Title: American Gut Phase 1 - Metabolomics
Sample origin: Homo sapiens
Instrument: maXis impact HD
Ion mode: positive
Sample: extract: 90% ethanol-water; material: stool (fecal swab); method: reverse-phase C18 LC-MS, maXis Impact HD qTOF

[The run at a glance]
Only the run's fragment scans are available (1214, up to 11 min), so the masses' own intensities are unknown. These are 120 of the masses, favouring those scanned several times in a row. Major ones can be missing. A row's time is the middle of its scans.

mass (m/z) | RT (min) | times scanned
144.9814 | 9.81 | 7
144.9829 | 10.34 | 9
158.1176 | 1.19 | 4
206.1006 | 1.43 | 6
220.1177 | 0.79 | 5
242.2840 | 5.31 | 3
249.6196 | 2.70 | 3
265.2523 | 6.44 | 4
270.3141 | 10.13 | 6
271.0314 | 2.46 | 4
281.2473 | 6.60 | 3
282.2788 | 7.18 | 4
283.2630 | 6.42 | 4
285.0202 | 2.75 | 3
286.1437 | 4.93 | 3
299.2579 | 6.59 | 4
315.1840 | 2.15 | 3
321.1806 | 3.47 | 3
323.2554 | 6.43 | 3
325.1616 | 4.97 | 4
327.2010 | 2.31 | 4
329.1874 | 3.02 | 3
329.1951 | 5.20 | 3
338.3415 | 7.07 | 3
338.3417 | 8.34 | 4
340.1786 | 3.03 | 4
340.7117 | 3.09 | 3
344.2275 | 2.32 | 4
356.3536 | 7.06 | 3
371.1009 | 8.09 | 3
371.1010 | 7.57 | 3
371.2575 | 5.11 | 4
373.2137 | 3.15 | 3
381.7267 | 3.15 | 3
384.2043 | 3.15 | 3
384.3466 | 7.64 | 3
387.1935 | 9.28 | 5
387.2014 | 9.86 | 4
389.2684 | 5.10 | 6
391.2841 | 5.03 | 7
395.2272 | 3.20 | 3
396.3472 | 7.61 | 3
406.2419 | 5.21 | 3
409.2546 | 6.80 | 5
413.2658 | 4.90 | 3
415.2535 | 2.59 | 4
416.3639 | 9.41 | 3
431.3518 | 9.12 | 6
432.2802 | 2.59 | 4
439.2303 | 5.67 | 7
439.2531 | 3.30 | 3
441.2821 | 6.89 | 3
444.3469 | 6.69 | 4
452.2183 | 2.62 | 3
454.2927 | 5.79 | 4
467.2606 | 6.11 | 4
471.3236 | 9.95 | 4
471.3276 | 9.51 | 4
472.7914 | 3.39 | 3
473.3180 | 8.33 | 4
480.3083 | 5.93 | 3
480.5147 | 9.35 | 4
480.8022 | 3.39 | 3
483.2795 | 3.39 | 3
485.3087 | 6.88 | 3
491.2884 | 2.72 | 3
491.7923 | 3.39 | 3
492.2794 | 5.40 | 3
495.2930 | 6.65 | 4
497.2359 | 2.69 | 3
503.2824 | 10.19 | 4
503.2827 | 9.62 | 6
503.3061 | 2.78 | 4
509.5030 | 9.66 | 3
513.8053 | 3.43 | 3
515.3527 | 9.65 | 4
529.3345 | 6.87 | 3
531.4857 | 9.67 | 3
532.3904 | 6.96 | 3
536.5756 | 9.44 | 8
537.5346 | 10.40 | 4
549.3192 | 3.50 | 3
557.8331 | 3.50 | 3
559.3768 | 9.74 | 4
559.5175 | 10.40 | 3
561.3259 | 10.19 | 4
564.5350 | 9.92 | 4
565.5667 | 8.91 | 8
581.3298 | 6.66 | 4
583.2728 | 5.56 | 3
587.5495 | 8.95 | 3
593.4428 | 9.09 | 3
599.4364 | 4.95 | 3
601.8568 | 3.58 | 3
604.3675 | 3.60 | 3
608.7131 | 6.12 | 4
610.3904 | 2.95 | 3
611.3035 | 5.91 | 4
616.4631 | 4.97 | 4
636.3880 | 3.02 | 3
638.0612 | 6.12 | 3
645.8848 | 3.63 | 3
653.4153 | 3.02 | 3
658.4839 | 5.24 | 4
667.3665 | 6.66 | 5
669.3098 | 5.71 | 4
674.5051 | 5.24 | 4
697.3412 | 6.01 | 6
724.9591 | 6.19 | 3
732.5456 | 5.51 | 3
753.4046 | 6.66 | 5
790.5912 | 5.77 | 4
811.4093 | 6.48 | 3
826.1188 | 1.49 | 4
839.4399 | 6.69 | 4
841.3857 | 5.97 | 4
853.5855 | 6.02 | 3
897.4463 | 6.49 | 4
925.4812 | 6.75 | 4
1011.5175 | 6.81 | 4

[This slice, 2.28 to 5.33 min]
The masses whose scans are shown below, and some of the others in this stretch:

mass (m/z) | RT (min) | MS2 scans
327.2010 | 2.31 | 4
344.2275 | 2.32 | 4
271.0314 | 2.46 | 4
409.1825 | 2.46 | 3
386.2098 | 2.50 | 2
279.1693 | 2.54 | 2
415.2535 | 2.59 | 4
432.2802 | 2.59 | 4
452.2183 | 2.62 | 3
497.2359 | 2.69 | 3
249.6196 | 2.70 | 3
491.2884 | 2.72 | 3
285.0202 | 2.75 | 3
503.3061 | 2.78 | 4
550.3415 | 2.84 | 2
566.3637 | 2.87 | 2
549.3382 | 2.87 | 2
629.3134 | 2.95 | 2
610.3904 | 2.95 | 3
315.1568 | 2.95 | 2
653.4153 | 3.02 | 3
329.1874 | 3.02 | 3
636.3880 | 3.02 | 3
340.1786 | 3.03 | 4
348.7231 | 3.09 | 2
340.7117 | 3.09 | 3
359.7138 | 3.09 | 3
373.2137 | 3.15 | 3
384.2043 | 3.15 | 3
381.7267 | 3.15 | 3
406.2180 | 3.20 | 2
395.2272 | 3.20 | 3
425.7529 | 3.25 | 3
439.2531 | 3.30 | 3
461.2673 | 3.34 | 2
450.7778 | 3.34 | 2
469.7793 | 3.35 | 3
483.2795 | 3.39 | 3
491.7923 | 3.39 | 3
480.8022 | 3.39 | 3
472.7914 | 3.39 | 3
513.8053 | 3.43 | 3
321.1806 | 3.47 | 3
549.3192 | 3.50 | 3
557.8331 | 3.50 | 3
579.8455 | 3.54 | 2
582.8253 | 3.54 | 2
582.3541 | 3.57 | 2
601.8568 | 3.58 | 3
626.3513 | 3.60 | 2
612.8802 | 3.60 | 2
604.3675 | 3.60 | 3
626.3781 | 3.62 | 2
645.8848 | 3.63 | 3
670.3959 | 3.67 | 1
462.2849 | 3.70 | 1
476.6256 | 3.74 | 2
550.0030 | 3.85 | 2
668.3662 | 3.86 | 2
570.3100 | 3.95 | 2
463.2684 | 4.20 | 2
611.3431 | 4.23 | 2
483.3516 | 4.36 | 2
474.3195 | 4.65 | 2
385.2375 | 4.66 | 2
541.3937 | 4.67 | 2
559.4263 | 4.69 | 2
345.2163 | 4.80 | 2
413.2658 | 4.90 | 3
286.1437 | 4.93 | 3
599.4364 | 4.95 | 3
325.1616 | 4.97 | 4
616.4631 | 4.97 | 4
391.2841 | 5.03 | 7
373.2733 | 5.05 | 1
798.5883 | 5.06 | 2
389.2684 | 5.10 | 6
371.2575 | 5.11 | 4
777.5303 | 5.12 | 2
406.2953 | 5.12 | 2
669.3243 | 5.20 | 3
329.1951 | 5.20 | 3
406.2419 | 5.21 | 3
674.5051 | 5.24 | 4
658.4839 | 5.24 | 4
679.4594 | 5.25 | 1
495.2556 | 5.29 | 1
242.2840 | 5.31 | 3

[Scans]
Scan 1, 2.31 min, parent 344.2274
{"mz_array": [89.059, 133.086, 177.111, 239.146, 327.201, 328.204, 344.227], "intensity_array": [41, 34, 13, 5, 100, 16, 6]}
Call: C14H30O8, seen as [M+NH4]+; assigned to heptaethylene glycol, OCCOCCOCCOCCOCCOCCOCCO. Estimated probability 0.97.
Ranked candidates for C14H30O8 [M+NH4]+:
  0.97 heptaethylene glycol, OCCOCCOCCOCCOCCOCCOCCO
  0.03 none of these
Fragment ions:
  89.059 = C4H9O2+ (*CCOCCO)
  133.086 = C6H13O3+ (*CCOCCOCCO)
  177.111 = C8H17O4+ (*CCOCCOCCOCCO)
  327.201 = C14H31O8+
  344.227 = C14H34NO8+ precursor

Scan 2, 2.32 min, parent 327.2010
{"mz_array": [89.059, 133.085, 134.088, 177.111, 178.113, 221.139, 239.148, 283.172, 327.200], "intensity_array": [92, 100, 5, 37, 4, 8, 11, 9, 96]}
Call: Comes out with scan 1, and the two masses fit one molecule, C14H30O8, as [M+NH4]+ there and [M+H]+ here. That would make the ion C14H31O8+.
Fragment ions:
  89.059 = C4H9O2+
  133.085 = C6H13O3+
  177.111 = C8H17O4+
  239.148 = C10H23O6+
  283.172 = C12H27O7+
  327.200 = C14H31O8+ precursor

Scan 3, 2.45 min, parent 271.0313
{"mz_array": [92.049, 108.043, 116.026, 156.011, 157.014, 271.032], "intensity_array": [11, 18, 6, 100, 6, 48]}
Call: [M+H]+, C9H10N4O2S2, Cc1nnc(NS(=O)(=O)c2ccc(N)cc2)s1, sulfamethizole [level 2] Stereochemistry is not determined.
Fragment ions:
  92.049 = C6H6N+ (*c1ccc(N)cc1)
  108.043 = C6H6NO+
  116.026 = C3H6N3S+
  156.011 = C6H6NO2S+ (*S(=O)(=O)c1ccc(N)cc1)
  271.032 = C9H11N4O2S2+ precursor

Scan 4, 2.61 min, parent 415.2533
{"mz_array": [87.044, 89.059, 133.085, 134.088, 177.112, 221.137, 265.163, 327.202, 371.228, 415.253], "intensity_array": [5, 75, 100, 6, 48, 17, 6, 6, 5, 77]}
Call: Putatively Nonaethylene glycol (C18H38O10, [M+H]+): OCCOCCOCCOCCOCCOCCOCCOCCOCCO Isomers are not excluded.
Fragment ions:
  87.044 = C4H7O2+
  89.059 = C4H9O2+ (*CCOCCO)
  133.085 = C6H13O3+ (*CCOCCOCCO)
  177.112 = C8H17O4+ (*CCOCCOCCOCCO)
  221.137 = C10H21O5+ (*CCOCCOCCOCCOCCO)
  265.163 = C12H25O6+ (*CCOCCOCCOCCOCCOCCO)
  327.202 = C14H31O8+ (*OCCOCCOCCOCCOCCOCCOCCO)
  371.228 = C16H35O9+
  415.253 = C18H39O10+ precursor

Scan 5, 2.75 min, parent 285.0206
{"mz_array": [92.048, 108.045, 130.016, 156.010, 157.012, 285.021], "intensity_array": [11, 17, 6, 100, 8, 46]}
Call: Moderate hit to Sulfachloropyridazine, Nc1ccc(S(=O)(=O)Nc2ccc(Cl)nn2)cc1; C10H9ClN4O2S as [M+H]+. The formula is firmer than the structure. Alternative with the same formula: Sulfaclozine (Nc1ccc(S(=O)(=O)Nc2cncc(Cl)n2)cc1).
Fragment ions:
  92.048 = C6H6N+
  108.045 = C6H6NO+
  130.016 = C4H5ClN3+
  156.010 = C6H6NO2S+
  285.021 = C10H10ClN4O2S+ precursor

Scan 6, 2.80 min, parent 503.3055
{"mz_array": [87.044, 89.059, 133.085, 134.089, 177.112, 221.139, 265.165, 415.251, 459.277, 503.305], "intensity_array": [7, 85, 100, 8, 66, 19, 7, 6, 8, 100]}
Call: Level 2: undecaethylene glycol | C22H46O12 | [M+H]+ | OCCOCCOCCOCCOCCOCCOCCOCCOCCOCCOCCO.
Fragment ions:
  87.044 = C4H7O2+
  89.059 = C4H9O2+ (*CCOCCO)
  133.085 = C6H13O3+ (*CCOCCOCCO)
  177.112 = C8H17O4+ (*CCOCCOCCOCCO)
  265.165 = C12H25O6+ (*CCOCCOCCOCCOCCOCCO)
  503.305 = C22H47O12+ precursor

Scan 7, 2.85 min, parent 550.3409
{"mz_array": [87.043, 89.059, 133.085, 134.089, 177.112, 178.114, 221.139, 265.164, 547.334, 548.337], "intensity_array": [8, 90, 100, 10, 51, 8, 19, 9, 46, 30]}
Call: C23H52NO13+; most likely C23H48O13 as [M+NH4]+. No structure assigned. Estimated probability 0.99. Class: Organooxygen compounds.
Ranked candidates for C23H48O13 [M+NH4]+:
  0.06 OCCOCCOCCOCCOCCOCCOCCOCCOCCOCCOCCOCO (in silico)
  0.05 OCCOCCOCCOCCOCCOCCOCCOCCOCCOCCOCC(O)CO (in silico)
  0.89 none of these
Fragment ions:
  87.043 = C4H7O2+
  89.059 = C4H9O2+
  133.085 = C6H13O3+
  177.112 = C8H17O4+
  221.139 = C13H19NO2+•
  265.164 = C12H25O6+

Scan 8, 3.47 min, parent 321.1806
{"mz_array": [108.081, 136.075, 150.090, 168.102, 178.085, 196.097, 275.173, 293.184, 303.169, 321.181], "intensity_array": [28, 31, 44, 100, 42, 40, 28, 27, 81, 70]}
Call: C17H25N2O4+; most likely C17H24N2O4 as [M+H]+. No structure assigned. Estimated probability 0.90.
Fragment ions:
  108.081 = C7H10N+
  136.075 = C8H10NO+
  150.090 = C9H12NO+
  168.102 = C9H14NO2+
  178.085 = C10H12NO2+
  196.097 = C10H14NO3+
  275.173 = C16H23N2O2+
  293.184 = C16H25N2O3+
  303.169 = C17H23N2O3+
  321.181 = C17H25N2O4+ precursor

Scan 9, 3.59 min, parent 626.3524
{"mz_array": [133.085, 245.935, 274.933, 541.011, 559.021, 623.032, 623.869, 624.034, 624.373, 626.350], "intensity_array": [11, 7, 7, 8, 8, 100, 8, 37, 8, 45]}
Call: Ion formula probably C30H53NNaO11+. This ion alone may not settle the call. Some main peaks are unassigned, so the spectrum may be mixed.

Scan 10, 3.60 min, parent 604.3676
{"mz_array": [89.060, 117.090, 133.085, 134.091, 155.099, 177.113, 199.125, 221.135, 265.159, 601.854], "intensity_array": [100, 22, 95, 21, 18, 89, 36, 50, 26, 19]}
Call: Ion formula probably C30H54NO11+. This scan alone may not settle the call.

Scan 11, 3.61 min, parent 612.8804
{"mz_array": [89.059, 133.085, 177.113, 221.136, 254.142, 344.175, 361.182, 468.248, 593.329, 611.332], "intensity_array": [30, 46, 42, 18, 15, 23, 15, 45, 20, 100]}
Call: Low-mass fragments fit 89.059 C4H9O2+. No formula scored well. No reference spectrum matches.

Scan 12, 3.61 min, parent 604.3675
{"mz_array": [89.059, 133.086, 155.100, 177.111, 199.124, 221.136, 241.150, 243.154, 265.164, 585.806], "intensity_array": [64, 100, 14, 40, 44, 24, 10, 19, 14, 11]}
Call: Ion formula probably C30H54NO11+. This scan alone may not settle the call.

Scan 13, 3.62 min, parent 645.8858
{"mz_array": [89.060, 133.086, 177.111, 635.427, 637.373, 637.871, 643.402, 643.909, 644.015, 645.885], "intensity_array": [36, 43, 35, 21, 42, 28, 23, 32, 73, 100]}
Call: Low-mass fragments fit 89.060 C4H9O2+. No formula scored well. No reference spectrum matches.

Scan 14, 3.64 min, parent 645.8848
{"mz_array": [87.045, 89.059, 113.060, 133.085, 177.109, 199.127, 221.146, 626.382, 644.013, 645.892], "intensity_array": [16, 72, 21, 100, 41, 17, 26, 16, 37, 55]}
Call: Low-mass fragments fit 113.060 C6H9O2+, 89.059 C4H9O2+. No formula scored well. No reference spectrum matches.

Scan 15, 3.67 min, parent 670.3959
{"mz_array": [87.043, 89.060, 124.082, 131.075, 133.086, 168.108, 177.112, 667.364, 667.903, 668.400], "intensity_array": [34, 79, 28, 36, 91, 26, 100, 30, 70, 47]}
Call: Ion formula probably C31H60NO14+. This scan alone may not settle the call.

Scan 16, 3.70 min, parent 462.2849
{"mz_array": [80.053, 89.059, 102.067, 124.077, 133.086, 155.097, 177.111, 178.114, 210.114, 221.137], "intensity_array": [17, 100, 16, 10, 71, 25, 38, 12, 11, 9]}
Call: Ion formula probably C26H40NO6+. This scan alone may not settle the call. Estimated probability 0.87.

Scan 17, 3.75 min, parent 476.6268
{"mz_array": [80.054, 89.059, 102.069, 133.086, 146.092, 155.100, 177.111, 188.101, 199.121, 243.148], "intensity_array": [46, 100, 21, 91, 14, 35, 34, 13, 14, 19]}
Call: Low-mass fragments fit 89.059 C4H9O2+. No formula scored well. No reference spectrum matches.

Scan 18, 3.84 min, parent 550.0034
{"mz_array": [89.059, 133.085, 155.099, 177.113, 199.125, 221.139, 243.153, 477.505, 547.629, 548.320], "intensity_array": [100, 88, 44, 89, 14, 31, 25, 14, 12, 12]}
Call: Low-mass fragments fit 89.059 C4H9O2+. No formula scored well. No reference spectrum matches.

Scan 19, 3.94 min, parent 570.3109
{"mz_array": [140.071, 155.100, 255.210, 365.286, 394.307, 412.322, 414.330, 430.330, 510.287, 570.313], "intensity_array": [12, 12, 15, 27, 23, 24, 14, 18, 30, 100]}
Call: Precursor loses C2H4O2 to 510.287. No formula scored well. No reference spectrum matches.

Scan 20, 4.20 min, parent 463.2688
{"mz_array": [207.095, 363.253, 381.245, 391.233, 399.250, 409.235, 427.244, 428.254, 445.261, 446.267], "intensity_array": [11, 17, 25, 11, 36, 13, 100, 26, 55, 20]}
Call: C26H39O7+; most likely C26H38O7 as [M+H]+. No structure assigned. Estimated probability 0.79.
Ranked candidates for C26H38O7 [M+H]+:
  0.32 CC(CCC(=O)O)C1CCC2C3C(=O)CC4CC(C(=O)O)CCC4(C)C3CC(C(=O)O)C12C
  0.68 none of these
Fragment ions:
  363.253 = C22H35O4+
  399.250 = C25H35O4+
  409.235 = C26H33O4+
  427.244 = C26H35O5+
  428.254 = C26H36O5+•

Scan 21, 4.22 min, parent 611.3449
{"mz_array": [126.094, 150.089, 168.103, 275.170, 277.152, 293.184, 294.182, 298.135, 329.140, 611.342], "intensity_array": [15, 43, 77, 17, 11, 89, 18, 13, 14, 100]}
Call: C33H47N4O7+; most likely C33H46N4O7 as [M+H]+. No structure assigned. This scan alone may not settle the call. Estimated probability 0.76.
Fragment ions:
  150.089 = C7H10N4+•
  275.170 = C11H23N4O4+
  277.152 = C15H21N2O3+
  293.184 = C16H25N2O3+
  298.135 = C22H18O+•
  611.342 = C33H47N4O7+ precursor

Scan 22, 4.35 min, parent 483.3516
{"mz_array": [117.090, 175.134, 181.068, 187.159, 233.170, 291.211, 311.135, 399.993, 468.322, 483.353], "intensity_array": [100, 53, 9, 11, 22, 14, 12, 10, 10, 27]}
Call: Likely PPG (8), CC(O)COC(C)COC(C)COC(C)COC(C)COC(C)COC(C)COC(C)CO (C24H50O9, [M+H]+).

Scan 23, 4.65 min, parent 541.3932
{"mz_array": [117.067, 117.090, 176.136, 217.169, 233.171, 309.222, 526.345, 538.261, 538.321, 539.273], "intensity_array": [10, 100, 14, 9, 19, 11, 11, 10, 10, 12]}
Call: Tentatively PPG (9), CC(O)COC(C)COC(C)COC(C)COC(C)COC(C)COC(C)COC(C)COC(C)CO or a related isomer (C27H56O10, [M+H]+). Estimated probability 0.56.
Ranked candidates for C27H56O10 [M+H]+:
  0.44 PPG (9), CC(O)COC(C)COC(C)COC(C)COC(C)COC(C)COC(C)COC(C)COC(C)CO
  0.56 none of these
Fragment ions:
  117.090 = C6H13O2+

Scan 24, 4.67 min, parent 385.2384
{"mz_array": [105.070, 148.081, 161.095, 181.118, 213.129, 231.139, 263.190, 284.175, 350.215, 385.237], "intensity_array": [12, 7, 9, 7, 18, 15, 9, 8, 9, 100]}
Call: Ion formula C24H33O4+; adduct and structure open. This scan alone may not settle the call.

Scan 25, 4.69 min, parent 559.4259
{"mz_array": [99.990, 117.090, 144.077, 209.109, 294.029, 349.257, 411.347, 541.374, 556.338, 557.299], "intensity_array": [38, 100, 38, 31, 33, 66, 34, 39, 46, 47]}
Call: No formula scored well. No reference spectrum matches.

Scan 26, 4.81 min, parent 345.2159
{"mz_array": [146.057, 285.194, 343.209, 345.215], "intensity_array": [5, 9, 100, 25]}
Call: Ion formula probably C20H29N2O3+. This scan alone may not settle the call. Some main peaks are unassigned, so the spectrum may be mixed.

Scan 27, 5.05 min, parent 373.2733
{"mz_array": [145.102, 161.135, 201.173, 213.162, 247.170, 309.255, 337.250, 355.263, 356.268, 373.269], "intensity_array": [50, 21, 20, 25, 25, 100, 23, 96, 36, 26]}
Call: Ion formula C24H37O3+; adduct and structure open. Estimated probability 1.00.
Fragment ions:
  213.162 = C16H21+
  309.255 = C23H33+
  337.250 = C24H33O+
  355.263 = C24H35O2+
  373.269 = C24H37O3+ precursor

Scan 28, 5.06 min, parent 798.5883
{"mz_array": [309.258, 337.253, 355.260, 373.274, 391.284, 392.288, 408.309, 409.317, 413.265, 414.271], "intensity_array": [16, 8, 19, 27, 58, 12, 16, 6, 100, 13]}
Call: Ion formula C48H80NO8+; adduct and structure open. This ion alone may not settle the call. Estimated probability 0.92.
Fragment ions:
  309.258 = C23H33+
  337.253 = C24H33O+
  355.260 = C24H35O2+
  391.284 = C24H39O4+
  408.309 = C24H42NO4+
  413.265 = C26H37O4+

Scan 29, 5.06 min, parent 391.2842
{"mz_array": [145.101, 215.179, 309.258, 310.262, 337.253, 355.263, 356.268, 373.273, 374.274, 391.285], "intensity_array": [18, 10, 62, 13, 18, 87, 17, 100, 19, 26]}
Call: Putatively 12-Ketolithocholic acid (C24H38O4, [M+H]+): CC(CCC(=O)O)C1CCC2C3CCC4CC(O)CCC4(C)C3CC(=O)C12C Isomers are not excluded.
Fragment ions:
  145.101 = C11H13+
  215.179 = C16H23+
  337.253 = C24H33O+
  355.263 = C24H35O2+
  373.273 = C24H37O3+
  391.285 = C24H39O4+ precursor

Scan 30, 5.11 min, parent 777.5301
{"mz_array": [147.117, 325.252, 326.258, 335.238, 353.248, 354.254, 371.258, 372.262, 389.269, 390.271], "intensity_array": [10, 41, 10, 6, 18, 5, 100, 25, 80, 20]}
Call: Ion formula C48H73O8+; adduct and structure open. Estimated probability 1.00.
Fragment ions:
  147.117 = C11H15+
  325.252 = C23H33O+
  353.248 = C24H33O2+
  371.258 = C24H35O3+

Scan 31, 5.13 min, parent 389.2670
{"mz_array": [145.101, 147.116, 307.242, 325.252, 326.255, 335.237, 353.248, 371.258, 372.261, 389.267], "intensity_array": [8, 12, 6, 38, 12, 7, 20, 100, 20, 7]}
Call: Ion formula C24H37O4+; adduct and structure open. Estimated probability 1.00.
Fragment ions:
  145.101 = C11H13+
  147.116 = C11H15+
  307.242 = C23H31+
  325.252 = C23H33O+
  335.237 = C24H31O+
  353.248 = C24H33O2+
  371.258 = C24H35O3+
  389.267 = C24H37O4+ precursor

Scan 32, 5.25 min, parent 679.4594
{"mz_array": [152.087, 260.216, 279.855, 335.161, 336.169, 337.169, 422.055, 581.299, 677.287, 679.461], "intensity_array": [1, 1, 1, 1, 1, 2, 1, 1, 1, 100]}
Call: Ion formula probably C33H68NaO12+. This ion alone may not settle the call.

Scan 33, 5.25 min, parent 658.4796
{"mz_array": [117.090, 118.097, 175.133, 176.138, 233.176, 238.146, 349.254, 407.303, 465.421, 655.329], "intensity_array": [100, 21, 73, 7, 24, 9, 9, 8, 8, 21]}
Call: Low-mass fragments fit 118.097 C4H12N3O+. No formula scored well. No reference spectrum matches.

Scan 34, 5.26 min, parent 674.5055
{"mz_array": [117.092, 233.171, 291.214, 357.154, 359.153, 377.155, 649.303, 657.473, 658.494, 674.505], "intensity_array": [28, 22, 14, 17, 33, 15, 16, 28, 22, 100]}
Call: Ion formula probably C33H72NO12+. This scan alone may not settle the call.

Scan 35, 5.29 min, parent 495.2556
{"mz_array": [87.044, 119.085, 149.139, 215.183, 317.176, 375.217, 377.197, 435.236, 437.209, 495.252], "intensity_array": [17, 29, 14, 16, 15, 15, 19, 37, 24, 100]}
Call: Ion formula probably C24H40NaO9+. This scan alone may not settle the call.

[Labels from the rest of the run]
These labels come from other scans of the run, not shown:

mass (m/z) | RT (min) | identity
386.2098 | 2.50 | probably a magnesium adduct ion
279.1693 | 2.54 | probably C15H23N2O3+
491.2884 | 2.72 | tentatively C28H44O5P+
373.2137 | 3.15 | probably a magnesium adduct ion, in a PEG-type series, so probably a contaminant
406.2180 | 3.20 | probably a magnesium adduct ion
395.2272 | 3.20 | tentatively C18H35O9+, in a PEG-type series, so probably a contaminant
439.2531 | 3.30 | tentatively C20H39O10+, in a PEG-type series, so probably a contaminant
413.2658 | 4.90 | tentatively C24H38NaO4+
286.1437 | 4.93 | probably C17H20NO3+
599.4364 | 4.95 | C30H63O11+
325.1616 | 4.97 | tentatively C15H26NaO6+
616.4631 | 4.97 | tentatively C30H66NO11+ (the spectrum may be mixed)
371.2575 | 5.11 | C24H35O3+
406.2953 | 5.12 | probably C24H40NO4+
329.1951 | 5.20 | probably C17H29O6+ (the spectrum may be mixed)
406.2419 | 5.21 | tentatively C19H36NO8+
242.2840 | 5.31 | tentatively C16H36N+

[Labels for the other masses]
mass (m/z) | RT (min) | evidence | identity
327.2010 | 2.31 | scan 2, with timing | probably [M+H]+ of the molecule that gives 344.2275 (heptaethylene glycol), usually a lab contaminant
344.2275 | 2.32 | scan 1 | heptaethylene glycol, C14H30O8 [M+NH4]+, usually a lab contaminant
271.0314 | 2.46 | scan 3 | putatively sulfamethizole, C9H10N4O2S2 [M+H]+, often an added standard
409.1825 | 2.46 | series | probably an ethoxylated polymer, one of a series with steps of C2H4O
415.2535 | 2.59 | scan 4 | putatively Nonaethylene glycol, C18H38O10 [M+H]+, usually a lab contaminant
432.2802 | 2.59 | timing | probably [M+NH4]+ of the molecule that gives 415.2535 (putatively Nonaethylene glycol), usually a lab contaminant
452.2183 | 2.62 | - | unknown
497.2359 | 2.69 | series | probably an ethoxylated polymer, one of a series with steps of C2H4O
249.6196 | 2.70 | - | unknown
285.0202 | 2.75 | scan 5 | tentatively Sulfachloropyridazine or an isomer, C10H9ClN4O2S [M+H]+, often an added standard
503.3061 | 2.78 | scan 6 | putatively undecaethylene glycol, C22H46O12 [M+H]+, usually a lab contaminant
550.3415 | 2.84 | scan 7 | probably C23H48O13 [M+NH4]+
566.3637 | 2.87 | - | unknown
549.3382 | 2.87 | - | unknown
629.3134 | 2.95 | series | probably an ethoxylated polymer, one of a series with steps of C2H4O
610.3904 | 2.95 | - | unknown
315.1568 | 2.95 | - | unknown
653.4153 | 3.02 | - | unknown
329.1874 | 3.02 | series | probably an ethoxylated polymer, one of a series with steps of C2H4O
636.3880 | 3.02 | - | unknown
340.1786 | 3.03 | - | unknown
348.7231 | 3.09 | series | probably an ethoxylated polymer, one of a series with steps of C2H4O
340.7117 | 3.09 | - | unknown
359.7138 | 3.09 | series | probably an ethoxylated polymer, one of a series with steps of C2H4O
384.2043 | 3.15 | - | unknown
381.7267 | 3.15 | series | probably an ethoxylated polymer, one of a series with steps of C2H4O
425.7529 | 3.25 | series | probably an ethoxylated polymer, one of a series with steps of C2H4O
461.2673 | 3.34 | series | probably an ethoxylated polymer, one of a series with steps of C2H4O
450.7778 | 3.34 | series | probably an ethoxylated polymer, one of a series with steps of C2H4O
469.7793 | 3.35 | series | probably an ethoxylated polymer, one of a series with steps of C2H4O
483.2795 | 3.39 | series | probably an ethoxylated polymer, one of a series with steps of C2H4O
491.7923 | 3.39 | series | probably an ethoxylated polymer, one of a series with steps of C2H4O
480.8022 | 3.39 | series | probably an ethoxylated polymer, one of a series with steps of C2H4O
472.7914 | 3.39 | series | probably an ethoxylated polymer, one of a series with steps of C2H4O
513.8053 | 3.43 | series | probably an ethoxylated polymer, one of a series with steps of C2H4O
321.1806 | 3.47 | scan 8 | probably C17H24N2O4 [M+H]+
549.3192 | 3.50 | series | probably an ethoxylated polymer, one of a series with steps of C2H4O
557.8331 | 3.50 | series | probably an ethoxylated polymer, one of a series with steps of C2H4O
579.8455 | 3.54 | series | probably an ethoxylated polymer, one of a series with steps of C2H4O
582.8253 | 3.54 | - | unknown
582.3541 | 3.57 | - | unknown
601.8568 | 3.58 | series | probably an ethoxylated polymer, one of a series with steps of C2H4O
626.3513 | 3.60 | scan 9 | tentatively C30H53NNaO11+ (the spectrum may be mixed)
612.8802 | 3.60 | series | probably an ethoxylated polymer, one of a series with steps of C2H4O
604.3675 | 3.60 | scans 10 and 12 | tentatively C30H54NO11+
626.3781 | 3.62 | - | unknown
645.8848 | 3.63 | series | probably an ethoxylated polymer, one of a series with steps of C2H4O
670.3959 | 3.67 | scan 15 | tentatively C31H60NO14+
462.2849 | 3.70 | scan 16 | tentatively C26H40NO6+
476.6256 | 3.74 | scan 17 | unknown
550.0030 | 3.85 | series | probably an ethoxylated polymer, one of a series with steps of C2H4O
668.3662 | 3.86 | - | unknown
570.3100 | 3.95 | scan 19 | unknown
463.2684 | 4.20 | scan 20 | probably C26H38O7 [M+H]+
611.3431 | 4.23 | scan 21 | probably C33H46N4O7 [M+H]+
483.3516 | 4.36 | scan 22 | likely PPG (8), C24H50O9 [M+H]+, usually a lab contaminant
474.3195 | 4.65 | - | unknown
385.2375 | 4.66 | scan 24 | probably C24H33O4+
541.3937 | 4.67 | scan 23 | tentatively PPG (9) or an isomer, C27H56O10 [M+H]+, usually a lab contaminant
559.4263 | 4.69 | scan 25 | unknown
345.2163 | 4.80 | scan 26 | tentatively C20H29N2O3+ (the spectrum may be mixed)
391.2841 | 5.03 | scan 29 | putatively 12-Ketolithocholic acid, C24H38O4 [M+H]+
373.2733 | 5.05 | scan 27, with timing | probably [M+H-H2O]+ of the molecule that gives 391.2841 (putatively 12-Ketolithocholic acid)
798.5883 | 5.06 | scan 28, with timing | probably [2M+NH4]+ of the molecule that gives 391.2841 (putatively 12-Ketolithocholic acid)
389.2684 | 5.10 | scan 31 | C24H37O4+
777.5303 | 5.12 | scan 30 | C48H73O8+
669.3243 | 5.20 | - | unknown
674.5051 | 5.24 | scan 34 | tentatively C33H72NO12+
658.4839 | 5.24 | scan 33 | unknown
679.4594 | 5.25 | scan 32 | tentatively C33H68NaO12+
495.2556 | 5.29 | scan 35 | tentatively C24H40NaO9+

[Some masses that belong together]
- At 2.32 min, 2 masses probably come from one molecule, heptaethylene glycol (C14H30O8), usually a lab contaminant: 344.2275 [M+NH4]+ and 327.2010 [M+H]+.
- At 2.59 min, 2 masses probably come from one molecule, putatively Nonaethylene glycol (C18H38O10), usually a lab contaminant: 415.2535 [M+H]+ and 432.2802 [M+NH4]+.
- At 5.03 min, 3 masses probably come from one molecule, putatively 12-Ketolithocholic acid (C24H38O4): 391.2841 [M+H]+, 373.2733 [M+H-H2O]+ and 798.5883 [2M+NH4]+.